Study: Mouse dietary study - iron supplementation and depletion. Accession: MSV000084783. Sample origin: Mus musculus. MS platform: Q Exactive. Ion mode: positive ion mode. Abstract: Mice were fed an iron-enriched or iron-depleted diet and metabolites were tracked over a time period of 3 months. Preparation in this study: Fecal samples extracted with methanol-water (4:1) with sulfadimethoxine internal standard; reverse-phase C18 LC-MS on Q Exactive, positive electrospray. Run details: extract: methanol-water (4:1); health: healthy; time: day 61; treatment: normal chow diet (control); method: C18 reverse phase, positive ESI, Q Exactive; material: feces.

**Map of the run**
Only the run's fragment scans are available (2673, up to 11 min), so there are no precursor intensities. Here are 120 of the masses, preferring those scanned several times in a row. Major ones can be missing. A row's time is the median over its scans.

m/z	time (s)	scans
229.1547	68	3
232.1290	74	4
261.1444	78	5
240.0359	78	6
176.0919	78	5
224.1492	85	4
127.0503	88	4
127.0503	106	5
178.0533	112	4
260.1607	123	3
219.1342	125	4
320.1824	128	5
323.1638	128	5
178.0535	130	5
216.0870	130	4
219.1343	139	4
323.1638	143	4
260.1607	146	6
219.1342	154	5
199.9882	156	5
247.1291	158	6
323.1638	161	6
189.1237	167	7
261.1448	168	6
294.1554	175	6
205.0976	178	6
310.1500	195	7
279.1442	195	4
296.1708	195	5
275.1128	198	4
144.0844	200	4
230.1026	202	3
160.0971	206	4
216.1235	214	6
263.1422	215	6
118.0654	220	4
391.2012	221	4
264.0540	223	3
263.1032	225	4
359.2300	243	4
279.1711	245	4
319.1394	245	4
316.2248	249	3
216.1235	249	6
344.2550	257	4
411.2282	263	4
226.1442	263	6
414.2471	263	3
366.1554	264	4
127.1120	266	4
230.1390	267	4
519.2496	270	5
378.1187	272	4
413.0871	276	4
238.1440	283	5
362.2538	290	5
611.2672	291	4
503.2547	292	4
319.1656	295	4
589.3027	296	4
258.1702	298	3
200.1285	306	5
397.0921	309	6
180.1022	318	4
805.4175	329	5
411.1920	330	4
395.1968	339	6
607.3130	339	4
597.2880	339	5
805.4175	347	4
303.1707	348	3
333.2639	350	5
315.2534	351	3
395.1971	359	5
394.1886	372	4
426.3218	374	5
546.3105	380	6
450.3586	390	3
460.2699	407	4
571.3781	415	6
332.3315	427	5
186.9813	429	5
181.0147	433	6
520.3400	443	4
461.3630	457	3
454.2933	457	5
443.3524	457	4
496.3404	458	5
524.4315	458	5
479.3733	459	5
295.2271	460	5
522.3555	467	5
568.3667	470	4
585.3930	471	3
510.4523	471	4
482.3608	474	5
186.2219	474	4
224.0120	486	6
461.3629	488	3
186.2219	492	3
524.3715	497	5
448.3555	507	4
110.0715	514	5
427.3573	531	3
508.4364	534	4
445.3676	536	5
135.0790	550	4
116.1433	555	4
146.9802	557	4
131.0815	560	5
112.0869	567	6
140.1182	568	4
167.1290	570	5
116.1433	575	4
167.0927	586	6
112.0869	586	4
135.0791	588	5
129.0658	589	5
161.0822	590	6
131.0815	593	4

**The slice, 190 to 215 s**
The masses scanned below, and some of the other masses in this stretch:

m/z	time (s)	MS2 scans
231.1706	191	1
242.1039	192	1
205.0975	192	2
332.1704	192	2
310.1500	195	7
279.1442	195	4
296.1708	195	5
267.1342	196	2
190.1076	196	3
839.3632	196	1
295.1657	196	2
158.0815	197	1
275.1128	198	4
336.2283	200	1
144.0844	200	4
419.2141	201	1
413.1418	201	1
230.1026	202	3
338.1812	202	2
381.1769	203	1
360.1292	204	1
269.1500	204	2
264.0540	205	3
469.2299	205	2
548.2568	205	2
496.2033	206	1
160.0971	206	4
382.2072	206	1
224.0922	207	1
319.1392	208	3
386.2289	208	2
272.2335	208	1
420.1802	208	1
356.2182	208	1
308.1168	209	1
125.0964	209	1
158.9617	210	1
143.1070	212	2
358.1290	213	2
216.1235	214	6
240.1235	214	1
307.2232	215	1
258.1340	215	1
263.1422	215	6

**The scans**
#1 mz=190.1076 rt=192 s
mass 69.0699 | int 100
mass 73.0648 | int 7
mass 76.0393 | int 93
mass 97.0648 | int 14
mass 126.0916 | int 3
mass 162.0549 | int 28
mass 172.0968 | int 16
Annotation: Ion formula C8H16NO4+; adduct and structure open. (p = 1.00). Likely class: Carboxylic acids and derivatives.
Peaks:
- 172.0968 = C8H14NO3+
- 97.0648 = C6H9O+
- 76.0393 = C2H6NO2+
- 73.0648 = C4H9O+
- 69.0699 = C5H9+

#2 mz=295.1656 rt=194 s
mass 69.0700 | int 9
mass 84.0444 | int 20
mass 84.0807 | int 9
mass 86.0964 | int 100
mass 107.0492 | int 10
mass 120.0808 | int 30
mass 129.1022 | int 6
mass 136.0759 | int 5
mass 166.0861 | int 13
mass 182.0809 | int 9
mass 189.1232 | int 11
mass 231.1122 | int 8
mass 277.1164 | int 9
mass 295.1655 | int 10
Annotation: Tentatively H-Leu-Tyr-OH, CC(C)CC(N)C(=O)NC(Cc1ccc(O)cc1)C(=O)O or a related isomer (C15H22N2O4, [M+H]+). (p = 0.54). Likely class: Carboxylic acids and derivatives.
Peaks:
- 295.1655 = C15H23N2O4+ (precursor)
- 231.1122 = C13H15N2O2+
- 189.1232 = C8H17N2O3+
- 182.0809 = C9H12NO3+
- 166.0861 = C9H12NO2+
- 136.0759 = C8H10NO+
- 129.1022 = C6H13N2O+
- 120.0808 = C8H10N+
- 107.0492 = C7H7O+
- 86.0964 = C5H12N+
- 84.0807 = C5H10N+
- 84.0444 = C4H6NO+
- 69.0700 = C5H9+

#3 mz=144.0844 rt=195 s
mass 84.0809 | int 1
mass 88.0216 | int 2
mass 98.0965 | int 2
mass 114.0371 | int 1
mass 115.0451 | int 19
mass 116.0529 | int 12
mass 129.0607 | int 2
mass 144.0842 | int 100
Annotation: Ion formula C7H14NS+; adduct and structure open. (p = 0.96).
Peaks:
- 144.0842 = C7H14NS+ (precursor)
- 116.0529 = C5H10NS+
- 114.0371 = C5H8NS+
- 98.0965 = C6H12N+
- 88.0216 = C3H6NS+
- 84.0809 = C5H10N+
Candidates, with the chance of each:
- 2-sec-Butyl-4,5-dihydrothiazole, CCC(C)C1=NCCS1 as [M+H]+ 26%
- 3,3-diethyl-2H-1,3-thiazol-3-ium, CC[N+]1(CC)C=CSC1 as [M]+ 7%
- 3-ethyl-4,5-dimethyl-2H-1,3-thiazole, CCN1CSC(C)=C1C as [M+H]+ 7%
- CCC1=[N+](CC)CCS1 as [M]+ (in silico) 5%
- not listed 55%

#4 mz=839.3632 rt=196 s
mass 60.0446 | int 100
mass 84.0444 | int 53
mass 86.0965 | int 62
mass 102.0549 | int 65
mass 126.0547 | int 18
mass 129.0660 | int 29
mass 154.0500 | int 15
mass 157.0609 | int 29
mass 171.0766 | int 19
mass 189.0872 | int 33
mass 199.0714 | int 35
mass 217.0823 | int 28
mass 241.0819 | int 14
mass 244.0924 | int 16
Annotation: Small ions: 171.0766 C7H11N2O3+, 157.0609 C6H9N2O3+, 154.0500 C7H8NO3+, 129.0660 C5H9N2O2+, 126.0547 C6H8NO2+, 102.0549 C4H8NO2+, 86.0965 C5H12N+, 84.0444 C4H6NO+, 60.0446 C2H6NO+. Often a marker: 86.0965 (leucine or isoleucine immonium), 84.0444 (glutamate or glutamine fragment); isomers are possible.

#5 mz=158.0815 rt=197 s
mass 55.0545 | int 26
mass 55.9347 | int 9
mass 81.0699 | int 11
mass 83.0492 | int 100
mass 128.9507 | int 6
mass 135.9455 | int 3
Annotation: Ion formula C7H12NO3+; adduct and structure open. (p = 1.00).
Peaks:
- 83.0492 = C5H7O+
- 81.0699 = C6H9+
- 55.0545 = C4H7+

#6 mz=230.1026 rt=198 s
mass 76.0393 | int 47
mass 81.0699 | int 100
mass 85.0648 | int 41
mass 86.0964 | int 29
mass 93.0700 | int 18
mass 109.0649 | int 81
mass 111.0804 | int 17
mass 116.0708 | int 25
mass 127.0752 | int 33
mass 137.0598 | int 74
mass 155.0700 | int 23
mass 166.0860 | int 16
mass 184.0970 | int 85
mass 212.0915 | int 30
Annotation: A weak lead: FA 8:2;O2 amide of glycine, C10H15NO5, [M+H]+. (p = 0.66).
Peaks:
- 212.0915 = C10H14NO4+
- 184.0970 = C9H14NO3+
- 166.0860 = C9H12NO2+
- 155.0700 = C8H11O3+
- 137.0598 = C8H9O2+
- 127.0752 = C7H11O2+
- 116.0708 = C5H10NO2+
- 111.0804 = C7H11O+
- 109.0649 = C7H9O+
- 93.0700 = C7H9+
- 86.0964 = C5H12N+
- 85.0648 = C5H9O+
- 81.0699 = C6H9+
- 76.0393 = C2H6NO2+

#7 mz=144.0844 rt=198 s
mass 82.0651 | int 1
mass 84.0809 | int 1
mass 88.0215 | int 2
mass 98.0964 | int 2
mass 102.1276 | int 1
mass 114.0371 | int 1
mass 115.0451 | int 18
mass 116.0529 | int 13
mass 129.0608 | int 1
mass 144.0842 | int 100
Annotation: Ion formula C7H14NS+; adduct and structure open. (p = 0.96).
Peaks:
- 144.0842 = C7H14NS+ (precursor)
- 116.0529 = C5H10NS+
- 114.0371 = C5H8NS+
- 98.0964 = C6H12N+
- 88.0215 = C3H6NS+
- 84.0809 = C5H10N+
Candidates, with the chance of each:
- 2-sec-Butyl-4,5-dihydrothiazole, CCC(C)C1=NCCS1 as [M+H]+ 26%
- 3,3-diethyl-2H-1,3-thiazol-3-ium, CC[N+]1(CC)C=CSC1 as [M]+ 7%
- 3-ethyl-4,5-dimethyl-2H-1,3-thiazole, CCN1CSC(C)=C1C as [M+H]+ 7%
- CCC1=[N+](CC)CCS1 as [M]+ (in silico) 5%
- not listed 55%

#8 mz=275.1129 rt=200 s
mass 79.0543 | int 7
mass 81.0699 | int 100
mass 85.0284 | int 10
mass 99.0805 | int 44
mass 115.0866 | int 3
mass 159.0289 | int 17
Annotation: C12H19O7+; most likely C12H18O7 as [M+H]+. No structure assigned. (p = 0.84).
Peaks:
- 159.0289 = C6H7O5+
- 99.0805 = C6H11O+
- 85.0284 = C4H5O2+
- 81.0699 = C6H9+
- 79.0543 = C6H7+
Candidates for C12H18O7 [M+H]+, with the chance of each:
- O=C1OC(C(O)CO)C(OC2CCCCC2O)C1=O 15%
- not listed 85%

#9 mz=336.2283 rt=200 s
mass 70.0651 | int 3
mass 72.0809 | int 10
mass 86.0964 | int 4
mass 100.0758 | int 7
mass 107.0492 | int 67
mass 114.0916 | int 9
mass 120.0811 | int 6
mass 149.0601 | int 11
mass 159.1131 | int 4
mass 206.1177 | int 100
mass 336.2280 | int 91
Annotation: C18H30N3O3+; most likely C18H29N3O3 as [M+H]+. No structure assigned. (p = 0.98). Likely class: Phenols.
Peaks:
- 336.2280 = C18H30N3O3+ (precursor)
- 206.1177 = C12H16NO2+
- 149.0601 = C9H9O2+
- 120.0811 = C8H10N+
- 114.0916 = C6H12NO+
- 107.0492 = C7H7O+
- 100.0758 = C5H10NO+
- 86.0964 = C5H12N+
- 72.0809 = C4H10N+
Candidates for C18H29N3O3 [M+H]+, with the chance of each:
- CC(=O)NCCCCNCCCNC(=O)CCc1ccc(O)cc1 (in silico) 20%
- CC(=O)NCCCNCCCCNC(=O)CCc1ccc(O)cc1 (in silico) 3%
- not listed 77%

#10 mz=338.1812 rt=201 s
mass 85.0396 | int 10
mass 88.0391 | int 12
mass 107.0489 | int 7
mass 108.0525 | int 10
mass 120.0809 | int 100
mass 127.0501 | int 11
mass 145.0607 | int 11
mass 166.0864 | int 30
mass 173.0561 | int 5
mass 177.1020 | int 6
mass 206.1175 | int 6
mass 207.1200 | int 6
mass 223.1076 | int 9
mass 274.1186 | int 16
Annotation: Small ions: 173.0561 C6H9N2O4+, 145.0607 C5H9N2O3+, 127.0501 C5H7N2O2+, 120.0809 C8H10N+, 107.0489 C7H7O+, 88.0391 C3H6NO2+, 85.0396 C3H5N2O+. Often a marker: 120.0809 (phenylalanine immonium); isomers are possible. Ranked ion formulas (unconfirmed): C14H28NO8+ 0.35.

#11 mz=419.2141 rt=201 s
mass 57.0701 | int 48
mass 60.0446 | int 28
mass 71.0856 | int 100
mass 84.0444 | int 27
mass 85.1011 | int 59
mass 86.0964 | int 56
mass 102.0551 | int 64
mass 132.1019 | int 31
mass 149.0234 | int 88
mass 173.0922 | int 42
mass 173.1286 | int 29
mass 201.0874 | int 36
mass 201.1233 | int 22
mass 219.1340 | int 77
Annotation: C17H31N4O8+; most likely C17H30N4O8 as [M+H]+. No structure assigned. (p = 1.00). Likely class: Polypeptides.
Peaks:
- 219.1340 = C9H19N2O4+
- 201.1233 = C9H17N2O3+
- 201.0874 = C8H13N2O4+
- 173.1286 = C8H17N2O2+
- 173.0922 = C7H13N2O3+
- 149.0234 = C8H5O3+
- 132.1019 = C6H14NO2+
- 102.0551 = C4H8NO2+
- 86.0964 = C5H12N+
- 85.1011 = C6H13+
- 84.0444 = C4H6NO+
- 71.0856 = C5H11+
- 60.0446 = C2H6NO+
- 57.0701 = C4H9+
Candidates for C17H30N4O8 [M+H]+, with the chance of each:
- CCC(C)C(NC(=O)C(CO)NC(=O)C(CCC(=O)O)NC(=O)C(C)N)C(=O)O (in silico) 9%
- CC(C)CC(NC(=O)C(CO)NC(=O)C(CCC(=O)O)NC(=O)C(C)N)C(=O)O (in silico) 4%
- not listed 87%

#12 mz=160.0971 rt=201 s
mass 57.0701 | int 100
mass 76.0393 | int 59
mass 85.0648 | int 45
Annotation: Ion formula C7H14NO3+; adduct and structure open. (p = 1.00). Likely class: Carboxylic acids and derivatives.
Peaks:
- 85.0648 = C5H9O+
- 76.0393 = C2H6NO2+
- 57.0701 = C4H9+

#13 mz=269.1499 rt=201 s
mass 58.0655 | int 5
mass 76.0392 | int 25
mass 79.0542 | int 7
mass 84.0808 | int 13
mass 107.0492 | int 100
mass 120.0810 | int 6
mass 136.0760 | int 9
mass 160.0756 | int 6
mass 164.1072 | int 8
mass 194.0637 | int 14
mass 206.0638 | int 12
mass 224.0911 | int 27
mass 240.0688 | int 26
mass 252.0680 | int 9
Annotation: Best ion formula, uncertain: C13H21N2O4+. (p = 0.89).
Peaks:
- 224.0911 = C11H14NO4+
- 164.1072 = C10H14NO+
- 160.0756 = C10H10NO+
- 136.0760 = C8H10NO+
- 120.0810 = C8H10N+
- 107.0492 = C7H7O+
- 84.0808 = C5H10N+
- 79.0542 = C6H7+
- 76.0392 = C2H6NO2+
- 58.0655 = C3H8N+

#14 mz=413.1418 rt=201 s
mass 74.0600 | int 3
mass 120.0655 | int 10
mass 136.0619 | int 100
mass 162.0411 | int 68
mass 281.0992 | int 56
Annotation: Neutral formula C15H20N6O8 ([M+H]+); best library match N6-Threonylcarbamoyladenosine, SMILES OC1C(O)C(CO)OC1n1cnc2c(NC(=O)NC(C(=O)O)C(C)O)ncnc21.
Peaks:
- 281.0992 = C10H13N6O4+ (piece *n1cnc2c(NC(=O)NC(C(=O)O)C(C)O)ncnc21)
- 162.0411 = C6H4N5O+
- 136.0619 = C5H6N5+ protonated adenine
- 120.0655 = C4H10NO3+ (piece *NC(C(=O)O)C(C)O)
- 74.0600 = C3H8NO+

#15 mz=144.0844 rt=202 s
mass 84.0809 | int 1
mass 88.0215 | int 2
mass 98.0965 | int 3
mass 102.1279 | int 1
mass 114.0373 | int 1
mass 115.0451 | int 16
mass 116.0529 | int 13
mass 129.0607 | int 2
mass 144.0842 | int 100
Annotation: Ion formula C7H14NS+; adduct and structure open. (p = 0.96).
Peaks:
- 144.0842 = C7H14NS+ (precursor)
- 116.0529 = C5H10NS+
- 114.0373 = C5H8NS+
- 98.0965 = C6H12N+
- 88.0215 = C3H6NS+
Candidates, with the chance of each:
- 2-sec-Butyl-4,5-dihydrothiazole, CCC(C)C1=NCCS1 as [M+H]+ 26%
- 3,3-diethyl-2H-1,3-thiazol-3-ium, CC[N+]1(CC)C=CSC1 as [M]+ 7%
- 3-ethyl-4,5-dimethyl-2H-1,3-thiazole, CCN1CSC(C)=C1C as [M+H]+ 7%
- CCC1=[N+](CC)CCS1 as [M]+ (in silico) 5%
- not listed 55%

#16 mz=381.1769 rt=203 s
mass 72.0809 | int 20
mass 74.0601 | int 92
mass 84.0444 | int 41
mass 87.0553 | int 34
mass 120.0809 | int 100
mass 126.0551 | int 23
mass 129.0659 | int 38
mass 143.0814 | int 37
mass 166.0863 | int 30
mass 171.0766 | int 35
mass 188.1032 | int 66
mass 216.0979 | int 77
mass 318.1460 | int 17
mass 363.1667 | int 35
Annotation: Formula C17H24N4O6 ([M+H]+), rings plus double bonds: 8. No structure assigned.
Peaks:
- 363.1667 = C17H23N4O5+
- 318.1460 = C16H20N3O4+
- 216.0979 = C8H14N3O4+
- 188.1032 = C7H14N3O3+
- 171.0766 = C7H11N2O3+
- 166.0863 = C9H12NO2+
- 143.0814 = C6H11N2O2+
- 129.0659 = C5H9N2O2+
- 126.0551 = C6H8NO2+
- 120.0809 = C8H10N+
- 87.0553 = C3H7N2O+
- 84.0444 = C4H6NO+
- 74.0601 = C3H8NO+
- 72.0809 = C4H10N+

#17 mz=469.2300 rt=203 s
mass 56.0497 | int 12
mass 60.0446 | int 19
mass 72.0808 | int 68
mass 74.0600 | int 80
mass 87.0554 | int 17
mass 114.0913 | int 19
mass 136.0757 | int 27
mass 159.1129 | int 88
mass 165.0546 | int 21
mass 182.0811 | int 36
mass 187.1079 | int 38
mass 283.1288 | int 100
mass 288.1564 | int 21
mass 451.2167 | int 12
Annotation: C21H33N4O8+; most likely C21H32N4O8 as [M+H]+. No structure assigned. (p = 0.95). Likely class: Polypeptides.
Peaks:
- 283.1288 = C13H19N2O5+
- 187.1079 = C8H15N2O3+
- 182.0811 = C9H12NO3+
- 165.0546 = C9H9O3+
- 159.1129 = C7H15N2O2+
- 136.0757 = C8H10NO+
- 114.0913 = C6H12NO+
- 87.0554 = C3H7N2O+
- 74.0600 = C3H8NO+
- 72.0808 = C4H10N+
- 60.0446 = C2H6NO+
- 56.0497 = C3H6N+
Candidates for C21H32N4O8 [M+H]+, with the chance of each:
- CC(C)C(NC(=O)C(N)CO)C(=O)NC(C(=O)NC(Cc1ccc(O)cc1)C(=O)O)C(C)O (in silico) 19%
- not listed 81%

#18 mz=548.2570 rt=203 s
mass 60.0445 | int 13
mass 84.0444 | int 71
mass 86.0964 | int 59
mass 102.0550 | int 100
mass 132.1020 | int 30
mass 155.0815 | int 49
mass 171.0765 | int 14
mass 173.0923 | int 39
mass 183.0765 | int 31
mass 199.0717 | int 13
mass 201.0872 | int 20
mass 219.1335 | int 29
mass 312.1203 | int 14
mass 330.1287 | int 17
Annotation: C22H38N5O11+; most likely C22H37N5O11 as [M+H]+. No structure assigned. (p = 0.99).
Peaks:
- 330.1287 = C13H20N3O7+
- 219.1335 = C9H19N2O4+
- 201.0872 = C8H13N2O4+
- 199.0717 = C8H11N2O4+
- 183.0765 = C8H11N2O3+
- 173.0923 = C7H13N2O3+
- 171.0765 = C7H11N2O3+
- 155.0815 = C7H11N2O2+
- 132.1020 = C6H14NO2+
- 102.0550 = C4H8NO2+
- 86.0964 = C5H12N+
- 84.0444 = C4H6NO+
- 60.0445 = C2H6NO+
Candidates for C22H37N5O11 [M+H]+, with the chance of each:
- CC(C)CC(NC(=O)C(CO)NC(=O)C(CCC(=O)O)NC(=O)C(C)NC(=O)C(N)CCC(=O)O)C(=O)O (in silico) 15%
- not listed 85%

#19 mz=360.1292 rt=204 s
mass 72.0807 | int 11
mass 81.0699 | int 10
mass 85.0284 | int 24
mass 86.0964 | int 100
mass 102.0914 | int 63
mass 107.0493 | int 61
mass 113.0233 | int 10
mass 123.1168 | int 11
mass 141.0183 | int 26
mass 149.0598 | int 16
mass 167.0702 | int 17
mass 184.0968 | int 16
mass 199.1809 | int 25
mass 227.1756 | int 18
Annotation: Precursor loses C6H8O6 to 184.0968. Ranked ion formulas (unconfirmed): C15H22NO9+ 0.88. Assuming C15H22NO9+: assigned ions: 184.0968 C9H14NO3+, 167.0702 C9H11O3+, 149.0598 C9H9O2+, 141.0183 C6H5O4+, 123.1168 C9H15+, 113.0233 C5H5O3+, 107.0493 C7H7O+, 85.0284 C4H5O2+, 81.0699 C6H9+.

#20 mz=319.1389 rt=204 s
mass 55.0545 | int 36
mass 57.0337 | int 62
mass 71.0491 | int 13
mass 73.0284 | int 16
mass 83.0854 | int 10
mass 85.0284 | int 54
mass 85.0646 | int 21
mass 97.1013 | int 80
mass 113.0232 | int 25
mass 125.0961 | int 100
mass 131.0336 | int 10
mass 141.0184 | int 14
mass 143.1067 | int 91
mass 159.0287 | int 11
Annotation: Ion formula C14H23O8+; adduct and structure open. (p = 1.00).
Peaks:
- 159.0287 = C6H7O5+
- 143.1067 = C8H15O2+
- 141.0184 = C6H5O4+
- 131.0336 = C5H7O4+
- 125.0961 = C8H13O+
- 113.0232 = C5H5O3+
- 97.1013 = C7H13+
- 85.0646 = C5H9O+
- 85.0284 = C4H5O2+
- 83.0854 = C6H11+
- 73.0284 = C3H5O2+
- 71.0491 = C4H7O+
- 57.0337 = C3H5O+
- 55.0545 = C4H7+

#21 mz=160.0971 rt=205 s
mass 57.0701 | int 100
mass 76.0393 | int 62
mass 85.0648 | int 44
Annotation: C7H14NO3+; most likely C7H13NO3 as [M+H]+. No structure assigned. (p = 0.98). Likely class: Carboxylic acids and derivatives.
Peaks:
- 85.0648 = C5H9O+
- 76.0393 = C2H6NO2+
- 57.0701 = C4H9+
Candidates for C7H13NO3 [M+H]+, with the chance of each:
- Gly-C5:0, CCCCC(=O)NCC(=O)O 20%
- Isovalerylglycine, CC(C)CC(=O)NCC(=O)O 8%
- not listed 72%

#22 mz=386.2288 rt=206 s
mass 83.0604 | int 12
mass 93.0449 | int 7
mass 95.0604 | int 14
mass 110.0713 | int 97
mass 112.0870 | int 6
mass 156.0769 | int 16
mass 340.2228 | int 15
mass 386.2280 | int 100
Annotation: Best ion formula, uncertain: C18H32N3O6+. (p = 0.89). Likely class: Carboxylic acids and derivatives.
Peaks:
- 386.2280 = C18H32N3O6+ (precursor)
- 340.2228 = C17H30N3O4+
- 156.0769 = C6H10N3O2+
- 112.0870 = C5H10N3+
- 110.0713 = C5H8N3+
- 95.0604 = C5H7N2+
- 93.0449 = C5H5N2+
- 83.0604 = C4H7N2+

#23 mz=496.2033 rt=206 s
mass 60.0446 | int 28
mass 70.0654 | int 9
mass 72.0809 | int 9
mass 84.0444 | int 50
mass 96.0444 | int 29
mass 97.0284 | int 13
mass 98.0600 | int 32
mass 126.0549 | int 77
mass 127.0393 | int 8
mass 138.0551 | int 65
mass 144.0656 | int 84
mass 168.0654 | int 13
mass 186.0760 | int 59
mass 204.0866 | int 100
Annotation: Ion formula C20H34NO13+; adduct and structure open. (p = 1.00). Likely class: Organooxygen compounds.
Peaks:
- 204.0866 = C8H14NO5+
- 186.0760 = C8H12NO4+
- 168.0654 = C8H10NO3+
- 144.0656 = C6H10NO3+
- 138.0551 = C7H8NO2+
- 127.0393 = C6H7O3+
- 126.0549 = C6H8NO2+
- 98.0600 = C5H8NO+
- 97.0284 = C5H5O2+
- 96.0444 = C5H6NO+
- 84.0444 = C4H6NO+
- 72.0809 = C4H10N+
- 70.0654 = C4H8N+
- 60.0446 = C2H6NO+

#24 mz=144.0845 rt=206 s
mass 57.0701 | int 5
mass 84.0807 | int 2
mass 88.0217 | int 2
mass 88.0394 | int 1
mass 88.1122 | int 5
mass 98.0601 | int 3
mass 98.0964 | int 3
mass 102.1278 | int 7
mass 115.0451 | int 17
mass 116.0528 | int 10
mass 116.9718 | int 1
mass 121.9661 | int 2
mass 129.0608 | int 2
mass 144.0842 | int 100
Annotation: Ion formula C7H14NS+; adduct and structure open. (p = 0.96).
Peaks:
- 144.0842 = C7H14NS+ (precursor)
- 116.0528 = C5H10NS+
- 98.0964 = C6H12N+
- 88.0217 = C3H6NS+
- 84.0807 = C5H10N+
- 57.0701 = C4H9+
Candidates, with the chance of each:
- 2-sec-Butyl-4,5-dihydrothiazole, CCC(C)C1=NCCS1 as [M+H]+ 26%
- 3,3-diethyl-2H-1,3-thiazol-3-ium, CC[N+]1(CC)C=CSC1 as [M]+ 7%
- 3-ethyl-4,5-dimethyl-2H-1,3-thiazole, CCN1CSC(C)=C1C as [M+H]+ 7%
- CCC1=[N+](CC)CCS1 as [M]+ (in silico) 5%
- not listed 55%

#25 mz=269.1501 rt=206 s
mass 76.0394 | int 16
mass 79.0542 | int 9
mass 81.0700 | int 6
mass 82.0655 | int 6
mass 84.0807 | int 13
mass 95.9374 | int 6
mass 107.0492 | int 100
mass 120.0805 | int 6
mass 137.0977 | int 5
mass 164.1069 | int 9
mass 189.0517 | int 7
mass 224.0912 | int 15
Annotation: Best ion formula, uncertain: C13H21N2O4+. (p = 0.89). Likely class: Carboxylic acids and derivatives.
Peaks:
- 224.0912 = C11H14NO4+
- 164.1069 = C10H14NO+
- 120.0805 = C8H10N+
- 107.0492 = C7H7O+
- 84.0807 = C5H10N+
- 82.0655 = C5H8N+
- 81.0700 = C6H9+
- 79.0542 = C6H7+
- 76.0394 = C2H6NO2+

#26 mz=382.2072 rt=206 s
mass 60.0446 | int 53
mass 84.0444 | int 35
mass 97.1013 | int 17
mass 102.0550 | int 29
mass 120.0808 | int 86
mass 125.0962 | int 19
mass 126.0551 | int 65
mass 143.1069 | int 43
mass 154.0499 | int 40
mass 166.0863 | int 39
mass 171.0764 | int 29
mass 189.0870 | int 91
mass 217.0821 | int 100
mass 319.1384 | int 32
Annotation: Small ions: 171.0764 C7H11N2O3+, 154.0499 C7H8NO3+, 143.1069 C8H15O2+, 126.0551 C6H8NO2+, 125.0962 C8H13O+, 120.0808 C8H10N+, 102.0550 C4H8NO2+, 97.1013 C7H13+, 84.0444 C4H6NO+, 60.0446 C2H6NO+. Often a marker: 120.0808 (phenylalanine immonium), 84.0444 (glutamate or glutamine fragment); isomers are possible.

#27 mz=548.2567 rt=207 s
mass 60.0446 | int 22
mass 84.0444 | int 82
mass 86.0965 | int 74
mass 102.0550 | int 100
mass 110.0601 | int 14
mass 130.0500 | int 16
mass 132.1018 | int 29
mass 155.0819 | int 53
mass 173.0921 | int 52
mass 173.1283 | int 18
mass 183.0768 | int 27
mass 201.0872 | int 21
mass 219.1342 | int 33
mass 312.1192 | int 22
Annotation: C22H38N5O11+; most likely C22H37N5O11 as [M+H]+. No structure assigned. (p = 0.99).
Peaks:
- 312.1192 = C13H18N3O6+
- 219.1342 = C9H19N2O4+
- 201.0872 = C8H13N2O4+
- 183.0768 = C8H11N2O3+
- 173.1283 = C8H17N2O2+
- 173.0921 = C7H13N2O3+
- 155.0819 = C7H11N2O2+
- 132.1018 = C6H14NO2+
- 130.0500 = C5H8NO3+
- 110.0601 = C6H8NO+
- 102.0550 = C4H8NO2+
- 86.0965 = C5H12N+
- 84.0444 = C4H6NO+
- 60.0446 = C2H6NO+
Candidates for C22H37N5O11 [M+H]+, with the chance of each:
- CC(C)CC(NC(=O)C(CO)NC(=O)C(CCC(=O)O)NC(=O)C(C)NC(=O)C(N)CCC(=O)O)C(=O)O (in silico) 15%
- not listed 85%

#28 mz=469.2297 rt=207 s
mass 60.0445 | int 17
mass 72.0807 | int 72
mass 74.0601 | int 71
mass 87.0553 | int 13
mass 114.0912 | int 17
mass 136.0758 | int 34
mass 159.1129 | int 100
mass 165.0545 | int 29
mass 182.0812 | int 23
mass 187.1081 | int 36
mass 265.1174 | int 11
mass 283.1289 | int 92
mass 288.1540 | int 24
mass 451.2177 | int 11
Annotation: C21H33N4O8+; most likely C21H32N4O8 as [M+H]+. No structure assigned. (p = 0.96).
Peaks:
- 451.2177 = C21H31N4O7+
- 283.1289 = C13H19N2O5+
- 265.1174 = C13H17N2O4+
- 187.1081 = C8H15N2O3+
- 182.0812 = C9H12NO3+
- 165.0545 = C9H9O3+
- 159.1129 = C7H15N2O2+
- 136.0758 = C8H10NO+
- 114.0912 = C6H12NO+
- 87.0553 = C3H7N2O+
- 74.0601 = C3H8NO+
- 72.0807 = C4H10N+
- 60.0445 = C2H6NO+
Candidates for C21H32N4O8 [M+H]+, with the chance of each:
- CC(C)C(NC(=O)C(N)CO)C(=O)NC(C(=O)NC(Cc1ccc(O)cc1)C(=O)O)C(C)O (in silico) 19%
- not listed 81%

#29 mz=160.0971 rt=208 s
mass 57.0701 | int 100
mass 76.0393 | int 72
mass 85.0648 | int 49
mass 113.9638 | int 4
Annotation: C7H14NO3+; most likely C7H13NO3 as [M+H]+. No structure assigned. (p = 0.98).
Peaks:
- 85.0648 = C5H9O+
- 76.0393 = C2H6NO2+
- 57.0701 = C4H9+
Candidates for C7H13NO3 [M+H]+, with the chance of each:
- Gly-C5:0, CCCCC(=O)NCC(=O)O 20%
- Isovalerylglycine, CC(C)CC(=O)NCC(=O)O 8%
- not listed 72%

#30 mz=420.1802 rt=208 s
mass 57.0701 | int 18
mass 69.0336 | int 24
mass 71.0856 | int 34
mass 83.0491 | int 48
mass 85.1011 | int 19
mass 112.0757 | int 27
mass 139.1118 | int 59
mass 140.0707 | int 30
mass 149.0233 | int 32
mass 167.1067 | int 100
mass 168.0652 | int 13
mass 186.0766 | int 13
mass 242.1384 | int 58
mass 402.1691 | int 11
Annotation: Precursor loses H2O to 402.1691. Ranked ion formulas (unconfirmed): C25H26NO5+ 0.55; C17H30N3O7S+ 0.38. Assuming C25H26NO5+: assigned product ions: 402.1691 C25H24NO4+, 186.0766 C8H12NO4+, 168.0652 C8H10NO3+, 167.1067 C10H15O2+, 149.0233 C8H5O3+, 140.0707 C7H10NO2+, 139.1118 C9H15O+, 112.0757 C6H10NO+, 85.1011 C6H13+, 83.0491 C5H7O+, 71.0856 C5H11+, 69.0336 C4H5O+, 57.0701 C4H9+.

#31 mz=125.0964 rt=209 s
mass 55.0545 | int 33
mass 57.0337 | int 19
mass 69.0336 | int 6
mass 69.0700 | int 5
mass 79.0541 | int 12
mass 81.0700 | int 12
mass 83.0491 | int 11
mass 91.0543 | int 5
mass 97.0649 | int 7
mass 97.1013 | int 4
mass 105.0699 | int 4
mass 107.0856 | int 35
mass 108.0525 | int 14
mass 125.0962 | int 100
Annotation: Ion formula C8H13O+; adduct and structure open. (p = 0.99).
Peaks:
- 125.0962 = C8H13O+ (precursor)
- 107.0856 = C8H11+
- 97.1013 = C7H13+
- 97.0649 = C6H9O+
- 91.0543 = C7H7+
- 83.0491 = C5H7O+
- 81.0700 = C6H9+
- 79.0541 = C6H7+
- 69.0700 = C5H9+
- 69.0336 = C4H5O+
- 57.0337 = C3H5O+
- 55.0545 = C4H7+

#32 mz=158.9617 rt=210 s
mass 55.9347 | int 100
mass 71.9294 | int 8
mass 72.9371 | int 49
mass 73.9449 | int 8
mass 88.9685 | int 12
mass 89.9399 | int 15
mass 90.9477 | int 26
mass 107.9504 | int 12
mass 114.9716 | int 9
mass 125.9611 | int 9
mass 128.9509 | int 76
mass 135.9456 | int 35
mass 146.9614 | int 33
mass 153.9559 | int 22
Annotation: Likely salt cluster ion. (p = 0.80)

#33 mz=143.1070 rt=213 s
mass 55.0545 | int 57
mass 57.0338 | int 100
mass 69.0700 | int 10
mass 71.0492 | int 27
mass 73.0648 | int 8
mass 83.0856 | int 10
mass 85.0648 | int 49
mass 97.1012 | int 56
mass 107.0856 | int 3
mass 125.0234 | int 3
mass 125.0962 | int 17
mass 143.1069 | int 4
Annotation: Ion formula C8H15O2+; adduct and structure open. (p = 0.99).
Peaks:
- 143.1069 = C8H15O2+ (precursor)
- 125.0962 = C8H13O+
- 97.1012 = C7H13+
- 85.0648 = C5H9O+
- 83.0856 = C6H11+
- 73.0648 = C4H9O+
- 71.0492 = C4H7O+
- 69.0700 = C5H9+
- 57.0338 = C3H5O+
- 55.0545 = C4H7+

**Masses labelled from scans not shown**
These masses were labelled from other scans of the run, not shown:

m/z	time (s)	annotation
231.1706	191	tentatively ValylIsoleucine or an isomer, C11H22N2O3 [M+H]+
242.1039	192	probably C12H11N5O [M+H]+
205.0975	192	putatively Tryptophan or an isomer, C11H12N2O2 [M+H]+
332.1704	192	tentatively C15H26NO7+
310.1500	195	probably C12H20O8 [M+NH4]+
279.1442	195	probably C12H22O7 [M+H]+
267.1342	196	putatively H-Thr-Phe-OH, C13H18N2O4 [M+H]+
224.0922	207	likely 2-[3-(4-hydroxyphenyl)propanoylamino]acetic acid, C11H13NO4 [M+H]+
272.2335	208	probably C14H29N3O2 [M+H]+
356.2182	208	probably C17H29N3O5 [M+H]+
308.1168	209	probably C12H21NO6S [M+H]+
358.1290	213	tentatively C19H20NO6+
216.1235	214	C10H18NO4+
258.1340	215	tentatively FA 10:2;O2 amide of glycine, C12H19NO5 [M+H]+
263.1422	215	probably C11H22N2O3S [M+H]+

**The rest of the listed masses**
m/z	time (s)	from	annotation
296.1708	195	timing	probably [M+NH4]+ of the molecule that gives 279.1442 (C12H22O7)
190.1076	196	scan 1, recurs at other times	C8H16NO4+ (perhaps background, or a peak's tail)
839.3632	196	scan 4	unassigned
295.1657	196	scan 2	tentatively H-Leu-Tyr-OH or an isomer, C15H22N2O4 [M+H]+
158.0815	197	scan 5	C7H12NO3+
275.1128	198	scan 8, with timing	probably [M+H-H2O]+ of the molecule that gives 310.1500 (C12H20O8)
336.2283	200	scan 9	probably C18H29N3O3 [M+H]+
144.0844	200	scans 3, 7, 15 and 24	C7H14NS+
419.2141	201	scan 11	probably C17H30N4O8 [M+H]+
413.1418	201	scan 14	putatively N6-Threonylcarbamoyladenosine, C15H20N6O8 [M+H]+
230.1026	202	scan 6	tentatively FA 8:2;O2 amide of glycine, C10H15NO5 [M+H]+
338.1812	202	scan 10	unassigned
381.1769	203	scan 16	probably C17H24N4O6 [M+H]+
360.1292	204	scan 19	unassigned
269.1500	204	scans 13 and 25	tentatively C13H21N2O4+
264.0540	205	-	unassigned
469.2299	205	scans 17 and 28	probably C21H32N4O8 [M+H]+
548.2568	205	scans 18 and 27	probably C22H37N5O11 [M+H]+
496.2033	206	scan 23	C20H34NO13+
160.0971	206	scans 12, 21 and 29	probably C7H13NO3 [M+H]+
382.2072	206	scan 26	unassigned
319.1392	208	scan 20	C14H23O8+
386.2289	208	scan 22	tentatively C18H32N3O6+
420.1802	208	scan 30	unassigned
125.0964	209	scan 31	C8H13O+
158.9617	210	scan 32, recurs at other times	probably a salt cluster ion (perhaps background, or a peak's tail)
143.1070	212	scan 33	C8H15O2+
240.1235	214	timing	probably [M+H-H2O]+ of the molecule that gives 258.1340 (tentatively FA 10:2;O2 amide of glycine)
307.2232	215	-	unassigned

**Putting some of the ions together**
- At 195 s, 2 masses probably come from one molecule, C12H20O8: 310.1500 [M+NH4]+ and 275.1128 [M+H-H2O]+.
- At 195 s, 2 masses probably come from one molecule, C12H22O7: 279.1442 [M+H]+ and 296.1708 [M+NH4]+.
- At 215 s, 2 masses probably come from one molecule, tentatively FA 10:2;O2 amide of glycine (C12H19NO5): 258.1340 [M+H]+ and 240.1235 [M+H-H2O]+.